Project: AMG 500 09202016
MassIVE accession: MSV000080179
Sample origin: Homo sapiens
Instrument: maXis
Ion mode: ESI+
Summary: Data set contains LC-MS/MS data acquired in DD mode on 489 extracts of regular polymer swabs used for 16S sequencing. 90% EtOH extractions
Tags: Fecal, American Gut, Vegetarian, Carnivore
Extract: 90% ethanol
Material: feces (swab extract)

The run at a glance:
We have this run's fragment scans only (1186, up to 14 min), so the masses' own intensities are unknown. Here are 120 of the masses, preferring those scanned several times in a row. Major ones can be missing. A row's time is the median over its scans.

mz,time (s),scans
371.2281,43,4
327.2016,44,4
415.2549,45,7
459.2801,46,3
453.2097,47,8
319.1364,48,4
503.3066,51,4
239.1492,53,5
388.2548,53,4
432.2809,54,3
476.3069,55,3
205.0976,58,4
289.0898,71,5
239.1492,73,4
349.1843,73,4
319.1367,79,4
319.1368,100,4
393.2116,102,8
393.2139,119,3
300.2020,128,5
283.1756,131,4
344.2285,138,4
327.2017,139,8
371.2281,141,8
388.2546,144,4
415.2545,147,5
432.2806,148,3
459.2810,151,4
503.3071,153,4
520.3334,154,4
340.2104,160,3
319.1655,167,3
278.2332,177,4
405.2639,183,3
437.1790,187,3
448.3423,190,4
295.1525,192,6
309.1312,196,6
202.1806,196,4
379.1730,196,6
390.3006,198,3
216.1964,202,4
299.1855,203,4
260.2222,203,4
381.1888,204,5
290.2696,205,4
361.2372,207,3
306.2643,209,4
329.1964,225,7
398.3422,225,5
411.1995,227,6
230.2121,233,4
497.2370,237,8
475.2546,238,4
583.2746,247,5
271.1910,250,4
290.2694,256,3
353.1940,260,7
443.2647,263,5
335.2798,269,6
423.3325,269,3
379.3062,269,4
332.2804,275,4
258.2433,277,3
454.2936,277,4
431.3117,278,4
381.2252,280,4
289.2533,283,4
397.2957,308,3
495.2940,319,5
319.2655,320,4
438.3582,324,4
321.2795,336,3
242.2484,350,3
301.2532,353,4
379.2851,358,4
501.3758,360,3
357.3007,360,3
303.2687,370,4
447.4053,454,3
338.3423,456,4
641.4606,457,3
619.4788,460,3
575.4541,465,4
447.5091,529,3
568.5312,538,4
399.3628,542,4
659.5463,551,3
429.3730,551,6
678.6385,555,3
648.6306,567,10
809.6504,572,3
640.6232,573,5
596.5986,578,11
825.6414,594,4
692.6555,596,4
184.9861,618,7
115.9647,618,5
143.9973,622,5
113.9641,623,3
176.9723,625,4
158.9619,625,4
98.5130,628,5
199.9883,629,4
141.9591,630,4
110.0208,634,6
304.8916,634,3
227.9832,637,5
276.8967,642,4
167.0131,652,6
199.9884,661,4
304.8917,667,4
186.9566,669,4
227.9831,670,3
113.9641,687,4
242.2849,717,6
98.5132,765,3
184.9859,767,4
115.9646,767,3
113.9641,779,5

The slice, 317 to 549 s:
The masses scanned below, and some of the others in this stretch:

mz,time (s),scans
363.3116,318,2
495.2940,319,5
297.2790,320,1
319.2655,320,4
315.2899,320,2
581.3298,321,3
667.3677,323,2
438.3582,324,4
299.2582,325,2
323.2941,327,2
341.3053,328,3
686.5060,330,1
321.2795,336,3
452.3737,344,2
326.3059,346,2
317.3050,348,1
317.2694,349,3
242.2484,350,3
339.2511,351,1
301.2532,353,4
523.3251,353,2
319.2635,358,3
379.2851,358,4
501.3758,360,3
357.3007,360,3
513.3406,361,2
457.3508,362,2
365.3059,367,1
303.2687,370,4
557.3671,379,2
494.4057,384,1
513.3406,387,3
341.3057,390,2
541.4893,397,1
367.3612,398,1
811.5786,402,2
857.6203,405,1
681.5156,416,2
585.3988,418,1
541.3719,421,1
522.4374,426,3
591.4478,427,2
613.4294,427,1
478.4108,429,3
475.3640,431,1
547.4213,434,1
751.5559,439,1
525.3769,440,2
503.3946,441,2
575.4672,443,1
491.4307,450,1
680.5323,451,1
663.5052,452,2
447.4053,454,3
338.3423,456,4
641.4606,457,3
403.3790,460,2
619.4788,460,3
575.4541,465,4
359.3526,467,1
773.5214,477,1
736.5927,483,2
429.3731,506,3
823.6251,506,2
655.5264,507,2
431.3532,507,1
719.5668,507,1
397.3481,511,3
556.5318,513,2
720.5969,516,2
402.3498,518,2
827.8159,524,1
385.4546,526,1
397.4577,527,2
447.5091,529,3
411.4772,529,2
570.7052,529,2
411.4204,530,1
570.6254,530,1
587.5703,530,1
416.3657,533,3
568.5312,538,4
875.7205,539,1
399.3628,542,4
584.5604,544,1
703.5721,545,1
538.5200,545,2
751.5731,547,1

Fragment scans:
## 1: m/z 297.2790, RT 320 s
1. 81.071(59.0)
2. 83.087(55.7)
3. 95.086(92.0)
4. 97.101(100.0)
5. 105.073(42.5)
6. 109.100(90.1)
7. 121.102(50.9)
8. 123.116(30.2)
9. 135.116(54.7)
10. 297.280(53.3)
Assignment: Ion formula C19H37O2+; adduct and structure open.

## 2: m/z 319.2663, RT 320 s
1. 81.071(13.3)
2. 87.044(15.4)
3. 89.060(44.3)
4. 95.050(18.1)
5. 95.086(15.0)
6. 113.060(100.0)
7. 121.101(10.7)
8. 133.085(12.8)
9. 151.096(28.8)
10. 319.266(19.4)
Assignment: Tentative composition C21H35O2+.
Peaks: m/z 319.266 precursor; m/z 121.101 C9H13+; m/z 113.060 C6H9O2+; m/z 95.086 C7H11+; m/z 95.050 C6H7O+; m/z 87.044 C4H7O2+; m/z 81.071 C6H9+
Possible structures (probability): 0.15 Rioprostil, CCCCC(C)(O)CC=CC1C(O)CC(=O)C1CCCCCCCO as [M+H-2H2O]+; 0.04 15-Phenylpentadecanoic acid, O=C(O)CCCCCCCCCCCCCCc1ccccc1 as [M+H]+; 0.81 other

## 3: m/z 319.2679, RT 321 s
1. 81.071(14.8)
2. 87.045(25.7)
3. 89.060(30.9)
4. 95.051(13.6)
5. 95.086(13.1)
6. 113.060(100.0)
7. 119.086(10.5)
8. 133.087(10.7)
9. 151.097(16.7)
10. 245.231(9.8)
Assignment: Small ions: 119.086 C9H11+, 113.060 C6H9O2+, 95.086 C7H11+, 89.060 C4H9O2+, 87.045 C4H7O2+. Often a marker: 89.060 (polyethylene glycol unit); isomers are possible.

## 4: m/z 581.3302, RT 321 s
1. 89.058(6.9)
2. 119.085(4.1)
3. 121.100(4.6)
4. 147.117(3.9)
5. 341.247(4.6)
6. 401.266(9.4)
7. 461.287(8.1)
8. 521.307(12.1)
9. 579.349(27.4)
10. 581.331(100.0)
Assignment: Tentative composition C29H50NaO10+.

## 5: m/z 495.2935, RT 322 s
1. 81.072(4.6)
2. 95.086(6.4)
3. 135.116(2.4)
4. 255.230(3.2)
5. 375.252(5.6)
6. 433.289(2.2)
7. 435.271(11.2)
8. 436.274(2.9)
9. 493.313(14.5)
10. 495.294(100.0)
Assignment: Tentative composition C25H44NaO8+.

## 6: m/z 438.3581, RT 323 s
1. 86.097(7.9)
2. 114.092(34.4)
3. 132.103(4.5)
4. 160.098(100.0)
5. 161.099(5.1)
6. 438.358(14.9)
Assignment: Likely formula C26H47NO4 ([M+H]+, ion C26H48NO4+).
Peaks: m/z 438.358 precursor; m/z 160.098 C7H14NO3+; m/z 132.103 C6H14NO2+; m/z 114.092 C6H12NO+; m/z 86.097 C5H12N+

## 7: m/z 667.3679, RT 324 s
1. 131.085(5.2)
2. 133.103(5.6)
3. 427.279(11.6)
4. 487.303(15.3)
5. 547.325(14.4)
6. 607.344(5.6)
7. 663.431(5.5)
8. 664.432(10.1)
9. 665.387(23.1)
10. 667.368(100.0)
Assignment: Losses from the precursor: C6H12O6 to 487.303.

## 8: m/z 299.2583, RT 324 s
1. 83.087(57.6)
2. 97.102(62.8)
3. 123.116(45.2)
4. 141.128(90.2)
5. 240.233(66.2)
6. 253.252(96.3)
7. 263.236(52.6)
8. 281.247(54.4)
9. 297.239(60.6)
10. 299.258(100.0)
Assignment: Ion formula C18H35O3+; adduct and structure open. A better scan would help confirm this.

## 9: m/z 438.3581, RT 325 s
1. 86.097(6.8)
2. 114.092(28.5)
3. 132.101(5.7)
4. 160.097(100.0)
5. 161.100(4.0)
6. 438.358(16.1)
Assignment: Likely formula C26H47NO4 ([M+H]+, ion C26H48NO4+). Class: Carboxylic acids and derivatives.
Peaks: m/z 438.358 precursor; m/z 160.097 C7H14NO3+; m/z 114.092 C6H12NO+; m/z 86.097 C5H12N+

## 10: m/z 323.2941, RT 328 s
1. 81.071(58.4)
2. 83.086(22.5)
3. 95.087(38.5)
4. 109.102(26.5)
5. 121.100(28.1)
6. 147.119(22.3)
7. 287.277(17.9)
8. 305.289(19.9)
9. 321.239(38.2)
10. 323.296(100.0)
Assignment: Tentative composition C21H39O2+. A better scan would help confirm this.

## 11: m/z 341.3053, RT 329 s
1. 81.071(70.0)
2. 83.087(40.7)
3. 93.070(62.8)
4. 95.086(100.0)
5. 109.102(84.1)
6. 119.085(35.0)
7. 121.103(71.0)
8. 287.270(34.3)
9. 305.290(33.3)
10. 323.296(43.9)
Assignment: Likely formula C21H40O3 ([M+H]+, ion C21H41O3+).
Peaks: m/z 323.296 C21H39O2+ (H2O lost); m/z 109.102 C8H13+; m/z 95.086 C7H11+; m/z 93.070 C7H9+; m/z 81.071 C6H9+

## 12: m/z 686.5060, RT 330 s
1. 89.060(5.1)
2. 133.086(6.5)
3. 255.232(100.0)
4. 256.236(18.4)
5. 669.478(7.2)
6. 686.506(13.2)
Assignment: Tentatively CCCCCCCCCCCCCC(=O)OCCOCCOCCOCCOCCOCCOCCOCCOCCOCCO or a related isomer (C34H68O12, [M+NH4]+).
Peaks: m/z 686.506 precursor; m/z 669.478 C34H69O12+ (NH3 lost); m/z 255.232 C16H31O2+; m/z 133.086 C6H13O3+; m/z 89.060 C4H9O2+

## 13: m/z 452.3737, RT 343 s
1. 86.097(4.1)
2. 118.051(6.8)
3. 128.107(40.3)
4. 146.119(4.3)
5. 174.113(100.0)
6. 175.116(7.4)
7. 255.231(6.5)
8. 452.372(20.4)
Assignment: Tentative composition C27H50NO4+.
Peaks: m/z 452.372 precursor; m/z 174.113 C8H16NO3+; m/z 128.107 C7H14NO+; m/z 86.097 C5H12N+

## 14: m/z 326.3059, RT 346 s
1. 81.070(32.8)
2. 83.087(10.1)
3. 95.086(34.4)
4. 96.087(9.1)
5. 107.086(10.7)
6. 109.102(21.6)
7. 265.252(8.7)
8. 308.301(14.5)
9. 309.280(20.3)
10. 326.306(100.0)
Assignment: Ion formula C20H40NO2+; adduct and structure open.

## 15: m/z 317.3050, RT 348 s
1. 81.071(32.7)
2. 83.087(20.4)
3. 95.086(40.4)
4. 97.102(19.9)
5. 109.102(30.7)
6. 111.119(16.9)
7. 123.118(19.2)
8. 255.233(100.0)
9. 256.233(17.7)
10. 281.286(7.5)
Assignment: Tentative composition C19H41O3+. This ion alone may not settle the call.
Peaks: m/z 281.286 C19H37O+ (2 H2O lost); m/z 255.233 C16H31O2+; m/z 123.118 C9H15+; m/z 109.102 C8H13+; m/z 97.102 C7H13+; m/z 95.086 C7H11+; m/z 81.071 C6H9+

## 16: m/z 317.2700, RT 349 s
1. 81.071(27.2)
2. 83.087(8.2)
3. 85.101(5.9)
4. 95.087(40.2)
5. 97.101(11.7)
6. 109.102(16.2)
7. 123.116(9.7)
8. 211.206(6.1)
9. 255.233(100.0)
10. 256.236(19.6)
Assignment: Likely 2-(2-hydroxyethoxy)ethyl tetradecanoate, CCCCCCCCCCCCCC(=O)OCCOCCO or a close isomer (C18H36O4, [M+H]+). Class: Fatty Acyls.
Peaks: m/z 255.233 C16H31O2+ (C2H6O2 lost); m/z 211.206 C14H27O+; m/z 109.102 C8H13+; m/z 97.101 C7H13+; m/z 95.087 C7H11+; m/z 85.101 C6H13+; m/z 81.071 C6H9+

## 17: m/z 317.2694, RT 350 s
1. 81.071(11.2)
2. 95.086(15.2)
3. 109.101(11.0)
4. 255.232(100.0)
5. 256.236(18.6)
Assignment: Likely 2-(2-hydroxyethoxy)ethyl tetradecanoate, CCCCCCCCCCCCCC(=O)OCCOCCO or a close isomer (C18H36O4, [M+H]+).
Peaks: m/z 255.232 C16H31O2+ (C2H6O2 lost); m/z 109.101 C8H13+; m/z 95.086 C7H11+; m/z 81.071 C6H9+

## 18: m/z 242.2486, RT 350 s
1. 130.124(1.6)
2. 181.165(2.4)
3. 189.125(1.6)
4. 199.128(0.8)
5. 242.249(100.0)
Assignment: Tentative composition C15H32NO+.

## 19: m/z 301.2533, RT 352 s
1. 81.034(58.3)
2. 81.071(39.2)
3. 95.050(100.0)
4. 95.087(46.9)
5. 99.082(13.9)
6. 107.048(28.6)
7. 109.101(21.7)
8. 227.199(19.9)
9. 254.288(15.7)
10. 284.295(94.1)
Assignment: Ion formula C21H33O+; adduct and structure open. A better scan would help confirm this.

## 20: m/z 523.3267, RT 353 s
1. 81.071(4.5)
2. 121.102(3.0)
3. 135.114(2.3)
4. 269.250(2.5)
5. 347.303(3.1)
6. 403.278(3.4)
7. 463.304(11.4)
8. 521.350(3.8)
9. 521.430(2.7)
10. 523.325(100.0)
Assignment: Tentative composition C27H48NaO8+. A better scan would help confirm this.
Peaks: m/z 523.325 precursor; m/z 463.304 C25H44NaO6+ (C2H4O2 lost); m/z 121.102 C9H13+
Possible structures for C27H48O8 [M+Na]+ (probability): 0.28 2,3-diacetyloxypropyl 12-acetyloxyoctadecanoate, CCCCCCC(CCCCCCCCCCC(=O)OCC(COC(C)=O)OC(C)=O)OC(C)=O; 0.03 CCCCCCCC(CCCCCCCCCC(=O)OCC(COC(C)=O)OC(C)=O)OC(C)=O; 0.69 other

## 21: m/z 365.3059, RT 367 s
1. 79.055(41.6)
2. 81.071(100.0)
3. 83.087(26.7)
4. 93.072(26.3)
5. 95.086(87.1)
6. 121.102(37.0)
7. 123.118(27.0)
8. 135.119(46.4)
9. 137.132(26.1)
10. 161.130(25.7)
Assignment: Ion formula C23H41O3+; adduct and structure open. A better scan would help confirm this.
Peaks: m/z 137.132 C10H17+; m/z 123.118 C9H15+; m/z 121.102 C9H13+; m/z 95.086 C7H11+; m/z 81.071 C6H9+; m/z 79.055 C6H7+

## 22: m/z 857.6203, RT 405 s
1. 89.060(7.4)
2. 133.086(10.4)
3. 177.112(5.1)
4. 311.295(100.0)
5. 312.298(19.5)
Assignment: Tentative composition C44H89O15+.
Peaks: m/z 311.295 C20H39O2+; m/z 177.112 C8H17O4+; m/z 133.086 C6H13O3+; m/z 89.060 C4H9O2+

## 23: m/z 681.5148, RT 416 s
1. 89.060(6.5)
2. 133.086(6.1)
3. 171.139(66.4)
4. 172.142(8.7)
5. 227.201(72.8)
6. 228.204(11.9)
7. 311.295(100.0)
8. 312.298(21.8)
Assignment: Tentatively CCCCCCCCCCCCCCCCCC(=O)OCCOCCOCCOCCOCCOCCOCCOCCOCCO or a related isomer (C36H72O11, [M+H]+).
Peaks: m/z 311.295 C20H39O2+; m/z 227.201 C14H27O2+; m/z 171.139 C10H19O2+; m/z 133.086 C6H13O3+; m/z 89.060 C4H9O2+
Possible structures for C36H72O11 [M+H]+ (probability): 0.50 CCCCCCCCCCCCCCCCCC(=O)OCCOCCOCCOCCOCCOCCOCCOCCOCCO; 0.50 other

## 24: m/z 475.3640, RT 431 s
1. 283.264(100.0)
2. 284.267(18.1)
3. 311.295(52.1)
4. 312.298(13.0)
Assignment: Likely 2-[2-[2-(2-octadecanoyloxyethoxy)ethoxy]ethoxy]acetic acid, CCCCCCCCCCCCCCCCCC(=O)OCCOCCOCCOCC(=O)O or a close isomer (C26H50O7, [M+H]+).
Peaks: m/z 311.295 C20H39O2+; m/z 283.264 C18H35O2+

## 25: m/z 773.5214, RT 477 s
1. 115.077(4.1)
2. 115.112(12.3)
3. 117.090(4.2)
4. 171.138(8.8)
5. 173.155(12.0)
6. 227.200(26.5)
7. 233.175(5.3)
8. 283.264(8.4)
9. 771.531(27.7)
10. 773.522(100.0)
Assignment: Small ions: 115.112 C7H15O+.

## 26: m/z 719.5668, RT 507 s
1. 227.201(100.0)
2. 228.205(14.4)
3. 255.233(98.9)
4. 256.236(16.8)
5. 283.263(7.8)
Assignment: Formula candidates: C40H79O10+ 0.70. Top candidate: [M+H]+ of C40H78O10. Under C40H79O10+: peaks explained: 283.263 C18H35O2+, 255.233 C16H31O2+, 227.201 C14H27O2+.

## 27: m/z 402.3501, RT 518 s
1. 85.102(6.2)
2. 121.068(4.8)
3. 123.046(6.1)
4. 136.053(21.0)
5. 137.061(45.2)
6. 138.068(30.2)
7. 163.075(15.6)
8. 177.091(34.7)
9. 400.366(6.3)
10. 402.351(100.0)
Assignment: Small ions: 85.102 C6H13+.

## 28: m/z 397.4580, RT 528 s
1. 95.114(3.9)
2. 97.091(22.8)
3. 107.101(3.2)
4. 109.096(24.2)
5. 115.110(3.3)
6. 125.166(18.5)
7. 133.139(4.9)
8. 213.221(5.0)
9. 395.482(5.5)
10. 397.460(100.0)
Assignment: Unassigned.

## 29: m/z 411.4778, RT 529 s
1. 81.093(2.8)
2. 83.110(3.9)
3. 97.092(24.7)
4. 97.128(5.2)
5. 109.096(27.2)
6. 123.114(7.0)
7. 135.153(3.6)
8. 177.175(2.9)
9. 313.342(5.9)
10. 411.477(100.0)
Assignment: Not annotated.

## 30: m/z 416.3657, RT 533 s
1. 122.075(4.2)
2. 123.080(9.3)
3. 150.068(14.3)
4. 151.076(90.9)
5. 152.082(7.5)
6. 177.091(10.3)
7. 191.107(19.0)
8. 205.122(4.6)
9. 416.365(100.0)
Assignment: Small ions: 152.082 C7H10N3O+. Formula candidates: C24H51NO2P+ 0.11.

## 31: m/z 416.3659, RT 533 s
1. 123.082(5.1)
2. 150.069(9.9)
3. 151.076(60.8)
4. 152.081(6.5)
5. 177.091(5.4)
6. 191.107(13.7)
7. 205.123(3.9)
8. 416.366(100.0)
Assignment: Formula candidates: C24H51NO2P+ 0.17.

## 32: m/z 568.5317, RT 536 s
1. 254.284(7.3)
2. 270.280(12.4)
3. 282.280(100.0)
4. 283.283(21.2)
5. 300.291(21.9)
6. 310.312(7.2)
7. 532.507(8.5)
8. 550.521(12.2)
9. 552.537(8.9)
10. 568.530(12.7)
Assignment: Likely formula C35H69NO4 ([M+H]+, ion C35H70NO4+).
Peaks: m/z 568.530 precursor; m/z 550.521 C35H68NO3+ (H2O lost); m/z 310.312 C20H40NO+; m/z 300.291 C18H38NO2+; m/z 282.280 C18H36NO+; m/z 270.280 C17H36NO+; m/z 254.284 C17H36N+

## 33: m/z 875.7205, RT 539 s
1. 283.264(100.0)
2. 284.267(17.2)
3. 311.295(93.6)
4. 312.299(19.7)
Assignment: Tentatively CCCCCCCCCCCCCCCCCC(=O)OCCOCCOCCOCCOCCOCCOCCOCCOC(=O)CCCCCCCCCCCCCCC or a related isomer (C50H98O11, [M+H]+).
Peaks: m/z 311.295 C20H39O2+; m/z 283.264 C18H35O2+
Possible structures for C50H98O11 [M+H]+ (probability): 0.40 CCCCCCCCCCCCCCCCCC(=O)OCCOCCOCCOCCOCCOCCOCCOCCOC(=O)CCCCCCCCCCCCCCC; 0.60 other

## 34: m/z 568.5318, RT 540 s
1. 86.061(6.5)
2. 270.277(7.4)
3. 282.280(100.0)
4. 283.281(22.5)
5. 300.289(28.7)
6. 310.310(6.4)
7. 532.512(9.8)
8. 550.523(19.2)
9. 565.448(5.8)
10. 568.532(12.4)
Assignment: Likely formula C35H69NO4 ([M+H]+, ion C35H70NO4+). A better scan would help confirm this.
Peaks: m/z 568.532 precursor; m/z 550.523 C35H68NO3+ (H2O lost); m/z 532.512 C35H66NO2+ (2 H2O lost); m/z 282.280 C18H36NO+

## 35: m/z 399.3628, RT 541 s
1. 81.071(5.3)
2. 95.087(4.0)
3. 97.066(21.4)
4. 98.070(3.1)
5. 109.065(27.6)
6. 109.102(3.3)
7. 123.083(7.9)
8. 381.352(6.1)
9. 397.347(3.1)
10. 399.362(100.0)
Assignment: [M+H]+ of C28H46O; best candidate, uncertain: campest-4-en-3-one, CC(C)C(C)CCC(C)C1CCC2C3CCC4=CC(=O)CCC4(C)C3CCC12C.
Peaks: m/z 399.362 precursor; m/z 381.352 C28H45+ (H2O lost); m/z 109.102 C8H13+; m/z 109.065 C7H9O+; m/z 97.066 C6H9O+; m/z 95.087 C7H11+
Possible structures for C28H46O [M+H]+ (probability): 0.65 campest-4-en-3-one, CC(C)C(C)CCC(C)C1CCC2C3CCC4=CC(=O)CCC4(C)C3CCC12C; 0.03 CCC(C)CCCC(C)C1CCC2C3CCC4=CC(=O)CCC4(C)C3CCC12C; 0.32 other

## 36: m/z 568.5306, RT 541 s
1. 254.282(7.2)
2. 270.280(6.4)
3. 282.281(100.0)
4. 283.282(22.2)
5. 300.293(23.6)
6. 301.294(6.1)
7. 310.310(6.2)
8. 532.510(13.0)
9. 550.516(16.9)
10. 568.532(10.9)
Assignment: Likely formula C35H69NO4 ([M+H]+, ion C35H70NO4+). A better scan would help confirm this.
Peaks: m/z 568.532 precursor; m/z 532.510 C35H66NO2+ (2 H2O lost); m/z 310.310 C20H40NO+; m/z 282.281 C18H36NO+; m/z 270.280 C17H36NO+

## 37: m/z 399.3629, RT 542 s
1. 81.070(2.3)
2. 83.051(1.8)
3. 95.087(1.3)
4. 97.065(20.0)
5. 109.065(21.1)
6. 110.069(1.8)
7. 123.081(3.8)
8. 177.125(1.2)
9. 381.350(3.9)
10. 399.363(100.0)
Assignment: [M+H]+ of C28H46O; best candidate, uncertain: campest-4-en-3-one, CC(C)C(C)CCC(C)C1CCC2C3CCC4=CC(=O)CCC4(C)C3CCC12C.
Peaks: m/z 399.363 precursor; m/z 123.081 C8H11O+; m/z 109.065 C7H9O+; m/z 97.065 C6H9O+; m/z 81.070 C6H9+
Possible structures for C28H46O [M+H]+ (probability): 0.69 campest-4-en-3-one, CC(C)C(C)CCC(C)C1CCC2C3CCC4=CC(=O)CCC4(C)C3CCC12C; 0.03 CCC(C)CCCC(C)C1CCC2C3CCC4=CC(=O)CCC4(C)C3CCC12C; 0.28 other

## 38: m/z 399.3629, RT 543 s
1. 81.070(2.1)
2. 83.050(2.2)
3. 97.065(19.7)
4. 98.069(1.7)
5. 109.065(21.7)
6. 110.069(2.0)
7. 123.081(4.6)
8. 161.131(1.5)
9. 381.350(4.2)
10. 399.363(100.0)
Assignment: [M+H]+ of C28H46O; best candidate, uncertain: campest-4-en-3-one, CC(C)C(C)CCC(C)C1CCC2C3CCC4=CC(=O)CCC4(C)C3CCC12C.
Peaks: m/z 399.363 precursor; m/z 123.081 C8H11O+; m/z 109.065 C7H9O+; m/z 97.065 C6H9O+; m/z 83.050 C5H7O+; m/z 81.070 C6H9+
Possible structures for C28H46O [M+H]+ (probability): 0.68 campest-4-en-3-one, CC(C)C(C)CCC(C)C1CCC2C3CCC4=CC(=O)CCC4(C)C3CCC12C; 0.03 CCC(C)CCCC(C)C1CCC2C3CCC4=CC(=O)CCC4(C)C3CCC12C; 0.29 other

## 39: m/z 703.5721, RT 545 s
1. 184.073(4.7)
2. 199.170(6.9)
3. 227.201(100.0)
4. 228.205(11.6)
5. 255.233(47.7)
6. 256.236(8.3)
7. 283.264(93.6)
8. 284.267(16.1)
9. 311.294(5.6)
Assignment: Likely CCCCCCCCCCCCCCCC(=O)OCCOCCOCCOCCOCCOCCOC(=O)CCCCCCCCCCC or a close isomer (C40H78O9, [M+H]+).
Peaks: m/z 311.294 C20H39O2+; m/z 283.264 C18H35O2+; m/z 255.233 C16H31O2+; m/z 227.201 C14H27O2+; m/z 199.170 C12H23O2+

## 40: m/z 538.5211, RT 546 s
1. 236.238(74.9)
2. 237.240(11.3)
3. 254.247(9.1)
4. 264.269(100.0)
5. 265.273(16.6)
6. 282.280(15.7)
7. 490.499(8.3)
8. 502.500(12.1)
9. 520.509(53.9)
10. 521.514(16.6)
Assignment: Fragments are those of a ceramide. Mass fits Cer 34:1;O2, C34H67NO3, as [M+H]+.
Peaks: m/z 520.509 C34H66NO2+ (H2O lost); m/z 502.500 C34H64NO+ (2 H2O lost); m/z 490.499 C33H64NO+ (CH4O2 lost); m/z 282.280 C18H36NO+; m/z 264.269 C18H34N+; m/z 236.238 C16H30N+

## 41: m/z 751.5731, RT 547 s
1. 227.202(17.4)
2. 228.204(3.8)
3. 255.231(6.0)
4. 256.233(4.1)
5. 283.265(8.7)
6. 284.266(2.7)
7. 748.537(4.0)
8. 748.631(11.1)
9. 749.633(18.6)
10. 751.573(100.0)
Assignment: Not annotated.

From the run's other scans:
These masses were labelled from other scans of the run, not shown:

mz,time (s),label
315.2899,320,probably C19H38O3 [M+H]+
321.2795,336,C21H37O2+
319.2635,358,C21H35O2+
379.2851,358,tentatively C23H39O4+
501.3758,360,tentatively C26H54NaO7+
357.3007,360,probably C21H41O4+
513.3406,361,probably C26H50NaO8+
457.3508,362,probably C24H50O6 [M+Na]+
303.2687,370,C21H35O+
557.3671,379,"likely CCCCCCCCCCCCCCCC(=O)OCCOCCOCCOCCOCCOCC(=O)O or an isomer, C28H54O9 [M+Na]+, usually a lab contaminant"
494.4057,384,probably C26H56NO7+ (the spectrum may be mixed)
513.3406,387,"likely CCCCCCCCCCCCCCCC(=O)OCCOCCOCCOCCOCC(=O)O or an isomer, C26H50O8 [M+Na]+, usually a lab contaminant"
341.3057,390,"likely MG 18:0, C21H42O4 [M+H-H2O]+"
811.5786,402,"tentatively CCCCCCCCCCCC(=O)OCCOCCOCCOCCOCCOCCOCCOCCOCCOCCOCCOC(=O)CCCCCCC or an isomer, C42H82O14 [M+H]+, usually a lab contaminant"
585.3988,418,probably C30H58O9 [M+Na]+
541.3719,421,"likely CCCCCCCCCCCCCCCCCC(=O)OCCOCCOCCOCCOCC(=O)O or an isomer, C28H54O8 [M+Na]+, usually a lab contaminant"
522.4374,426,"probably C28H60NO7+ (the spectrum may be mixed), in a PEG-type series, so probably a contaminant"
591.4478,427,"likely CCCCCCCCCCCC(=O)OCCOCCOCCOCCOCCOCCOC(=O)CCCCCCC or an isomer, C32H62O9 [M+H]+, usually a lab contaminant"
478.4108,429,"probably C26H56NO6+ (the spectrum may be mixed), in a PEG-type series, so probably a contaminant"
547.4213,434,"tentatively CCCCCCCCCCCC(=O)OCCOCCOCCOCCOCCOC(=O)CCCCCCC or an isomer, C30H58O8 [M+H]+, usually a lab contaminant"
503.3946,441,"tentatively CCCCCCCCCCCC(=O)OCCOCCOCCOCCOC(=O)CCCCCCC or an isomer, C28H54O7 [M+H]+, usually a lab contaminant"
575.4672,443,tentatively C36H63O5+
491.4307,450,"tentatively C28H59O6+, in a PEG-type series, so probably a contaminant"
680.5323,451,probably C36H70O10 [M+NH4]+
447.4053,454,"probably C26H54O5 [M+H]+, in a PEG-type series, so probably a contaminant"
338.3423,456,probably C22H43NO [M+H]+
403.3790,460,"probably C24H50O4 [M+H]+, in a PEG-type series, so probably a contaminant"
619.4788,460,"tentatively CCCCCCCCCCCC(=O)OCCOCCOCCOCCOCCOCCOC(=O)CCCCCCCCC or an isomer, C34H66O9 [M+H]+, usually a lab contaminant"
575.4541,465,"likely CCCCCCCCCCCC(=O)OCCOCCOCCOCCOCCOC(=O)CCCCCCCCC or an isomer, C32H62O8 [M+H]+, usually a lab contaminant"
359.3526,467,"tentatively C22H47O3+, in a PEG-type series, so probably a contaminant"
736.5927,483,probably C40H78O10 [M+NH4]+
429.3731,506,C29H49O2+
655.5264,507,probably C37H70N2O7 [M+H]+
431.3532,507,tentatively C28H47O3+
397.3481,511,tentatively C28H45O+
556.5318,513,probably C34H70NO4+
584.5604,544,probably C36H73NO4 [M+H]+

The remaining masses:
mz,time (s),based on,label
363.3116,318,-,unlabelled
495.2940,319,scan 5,tentatively C25H44NaO8+
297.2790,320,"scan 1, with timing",probably [M+H-H2O]+ of the molecule that gives 315.2899 (C19H38O3)
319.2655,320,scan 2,tentatively C21H35O2+
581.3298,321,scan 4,tentatively C29H50NaO10+
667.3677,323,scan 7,unlabelled
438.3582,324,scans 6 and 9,probably C26H47NO4 [M+H]+
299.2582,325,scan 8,probably C18H35O3+
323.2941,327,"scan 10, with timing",probably [M+H-H2O]+ of the molecule that gives 341.3053 (C21H40O3)
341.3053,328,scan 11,probably C21H40O3 [M+H]+
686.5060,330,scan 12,"tentatively CCCCCCCCCCCCCC(=O)OCCOCCOCCOCCOCCOCCOCCOCCOCCOCCO or an isomer, C34H68O12 [M+NH4]+, usually a lab contaminant"
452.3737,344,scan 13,tentatively C27H50NO4+
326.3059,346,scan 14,probably C20H40NO2+
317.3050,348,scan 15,tentatively C19H41O3+
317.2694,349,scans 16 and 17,"likely 2-(2-hydroxyethoxy)ethyl tetradecanoate or an isomer, C18H36O4 [M+H]+, usually a lab contaminant"
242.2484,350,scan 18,tentatively C15H32NO+
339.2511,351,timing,"probably [M+Na]+ of the molecule that gives 317.2694 (likely 2-(2-hydroxyethoxy)ethyl tetradecanoate or an isomer), usually a lab contaminant"
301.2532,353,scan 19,probably C21H33O+
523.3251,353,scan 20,tentatively C27H48NaO8+
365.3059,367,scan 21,probably C23H41O3+
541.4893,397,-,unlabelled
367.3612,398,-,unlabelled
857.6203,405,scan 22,tentatively C44H89O15+
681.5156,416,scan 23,"tentatively CCCCCCCCCCCCCCCCCC(=O)OCCOCCOCCOCCOCCOCCOCCOCCOCCO or an isomer, C36H72O11 [M+H]+, usually a lab contaminant"
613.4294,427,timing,"probably [M+Na]+ of the molecule that gives 591.4478 (C32H62O9), usually a lab contaminant"
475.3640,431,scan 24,"likely 2-[2-[2-(2-octadecanoyloxyethoxy)ethoxy]ethoxy]acetic acid or an isomer, C26H50O7 [M+H]+, usually a lab contaminant"
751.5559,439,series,"likely an ethoxylated polymer, one of a series with steps of C2H4O"
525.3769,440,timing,"probably [M+Na]+ of the molecule that gives 503.3946 (tentatively CCCCCCCCCCCC(=O)OCCOCCOCCOCCOC(=O)CCCCCCC or an isomer), usually a lab contaminant"
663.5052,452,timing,probably [M+H]+ of the molecule that gives 680.5323 (C36H70O10)
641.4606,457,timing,"probably [M+Na]+ of the molecule that gives 619.4788 (C34H66O9), usually a lab contaminant"
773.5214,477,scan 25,unlabelled
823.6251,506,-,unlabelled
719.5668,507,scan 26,unlabelled
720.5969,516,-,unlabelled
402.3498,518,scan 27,unlabelled
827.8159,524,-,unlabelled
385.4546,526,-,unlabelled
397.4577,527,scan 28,unlabelled
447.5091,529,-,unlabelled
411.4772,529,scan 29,unlabelled
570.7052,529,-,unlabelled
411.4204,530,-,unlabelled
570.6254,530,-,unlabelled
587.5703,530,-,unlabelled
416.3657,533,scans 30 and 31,unlabelled
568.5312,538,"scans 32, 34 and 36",probably C35H69NO4 [M+H]+
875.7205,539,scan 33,"tentatively CCCCCCCCCCCCCCCCCC(=O)OCCOCCOCCOCCOCCOCCOCCOCCOC(=O)CCCCCCCCCCCCCCC or an isomer, C50H98O11 [M+H]+, usually a lab contaminant"
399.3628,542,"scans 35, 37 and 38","tentatively campest-4-en-3-one, C28H46O [M+H]+"
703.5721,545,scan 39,"likely CCCCCCCCCCCCCCCC(=O)OCCOCCOCCOCCOCCOCCOC(=O)CCCCCCCCCCC or an isomer, C40H78O9 [M+H]+, usually a lab contaminant"
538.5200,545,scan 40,"Cer 34:1;O2, C34H67NO3 [M+H]+"
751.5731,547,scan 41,unlabelled

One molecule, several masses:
- At 320 s, 2 masses probably come from one molecule, C19H38O3: 315.2899 [M+H]+ and 297.2790 [M+H-H2O]+.
- At 328 s, 2 masses probably come from one molecule, C21H40O3: 341.3053 [M+H]+ and 323.2941 [M+H-H2O]+.
- At 349 s, 2 masses probably come from one molecule, likely 2-(2-hydroxyethoxy)ethyl tetradecanoate or an isomer (C18H36O4), usually a lab contaminant: 317.2694 [M+H]+ and 339.2511 [M+Na]+.
- At 427 s, 2 masses probably come from one molecule, likely CCCCCCCCCCCC(=O)OCCOCCOCCOCCOCCOCCOC(=O)CCCCCCC or an isomer (C32H62O9), usually a lab contaminant: 591.4478 [M+H]+ and 613.4294 [M+Na]+.
- At 441 s, 2 masses probably come from one molecule, tentatively CCCCCCCCCCCC(=O)OCCOCCOCCOCCOC(=O)CCCCCCC or an isomer (C28H54O7), usually a lab contaminant: 503.3946 [M+H]+ and 525.3769 [M+Na]+.
- At 451 s, 2 masses probably come from one molecule, C36H70O10: 680.5323 [M+NH4]+ and 663.5052 [M+H]+.
- At 460 s, 2 masses probably come from one molecule, tentatively CCCCCCCCCCCC(=O)OCCOCCOCCOCCOCCOCCOC(=O)CCCCCCCCC or an isomer (C34H66O9), usually a lab contaminant: 619.4788 [M+H]+ and 641.4606 [M+Na]+.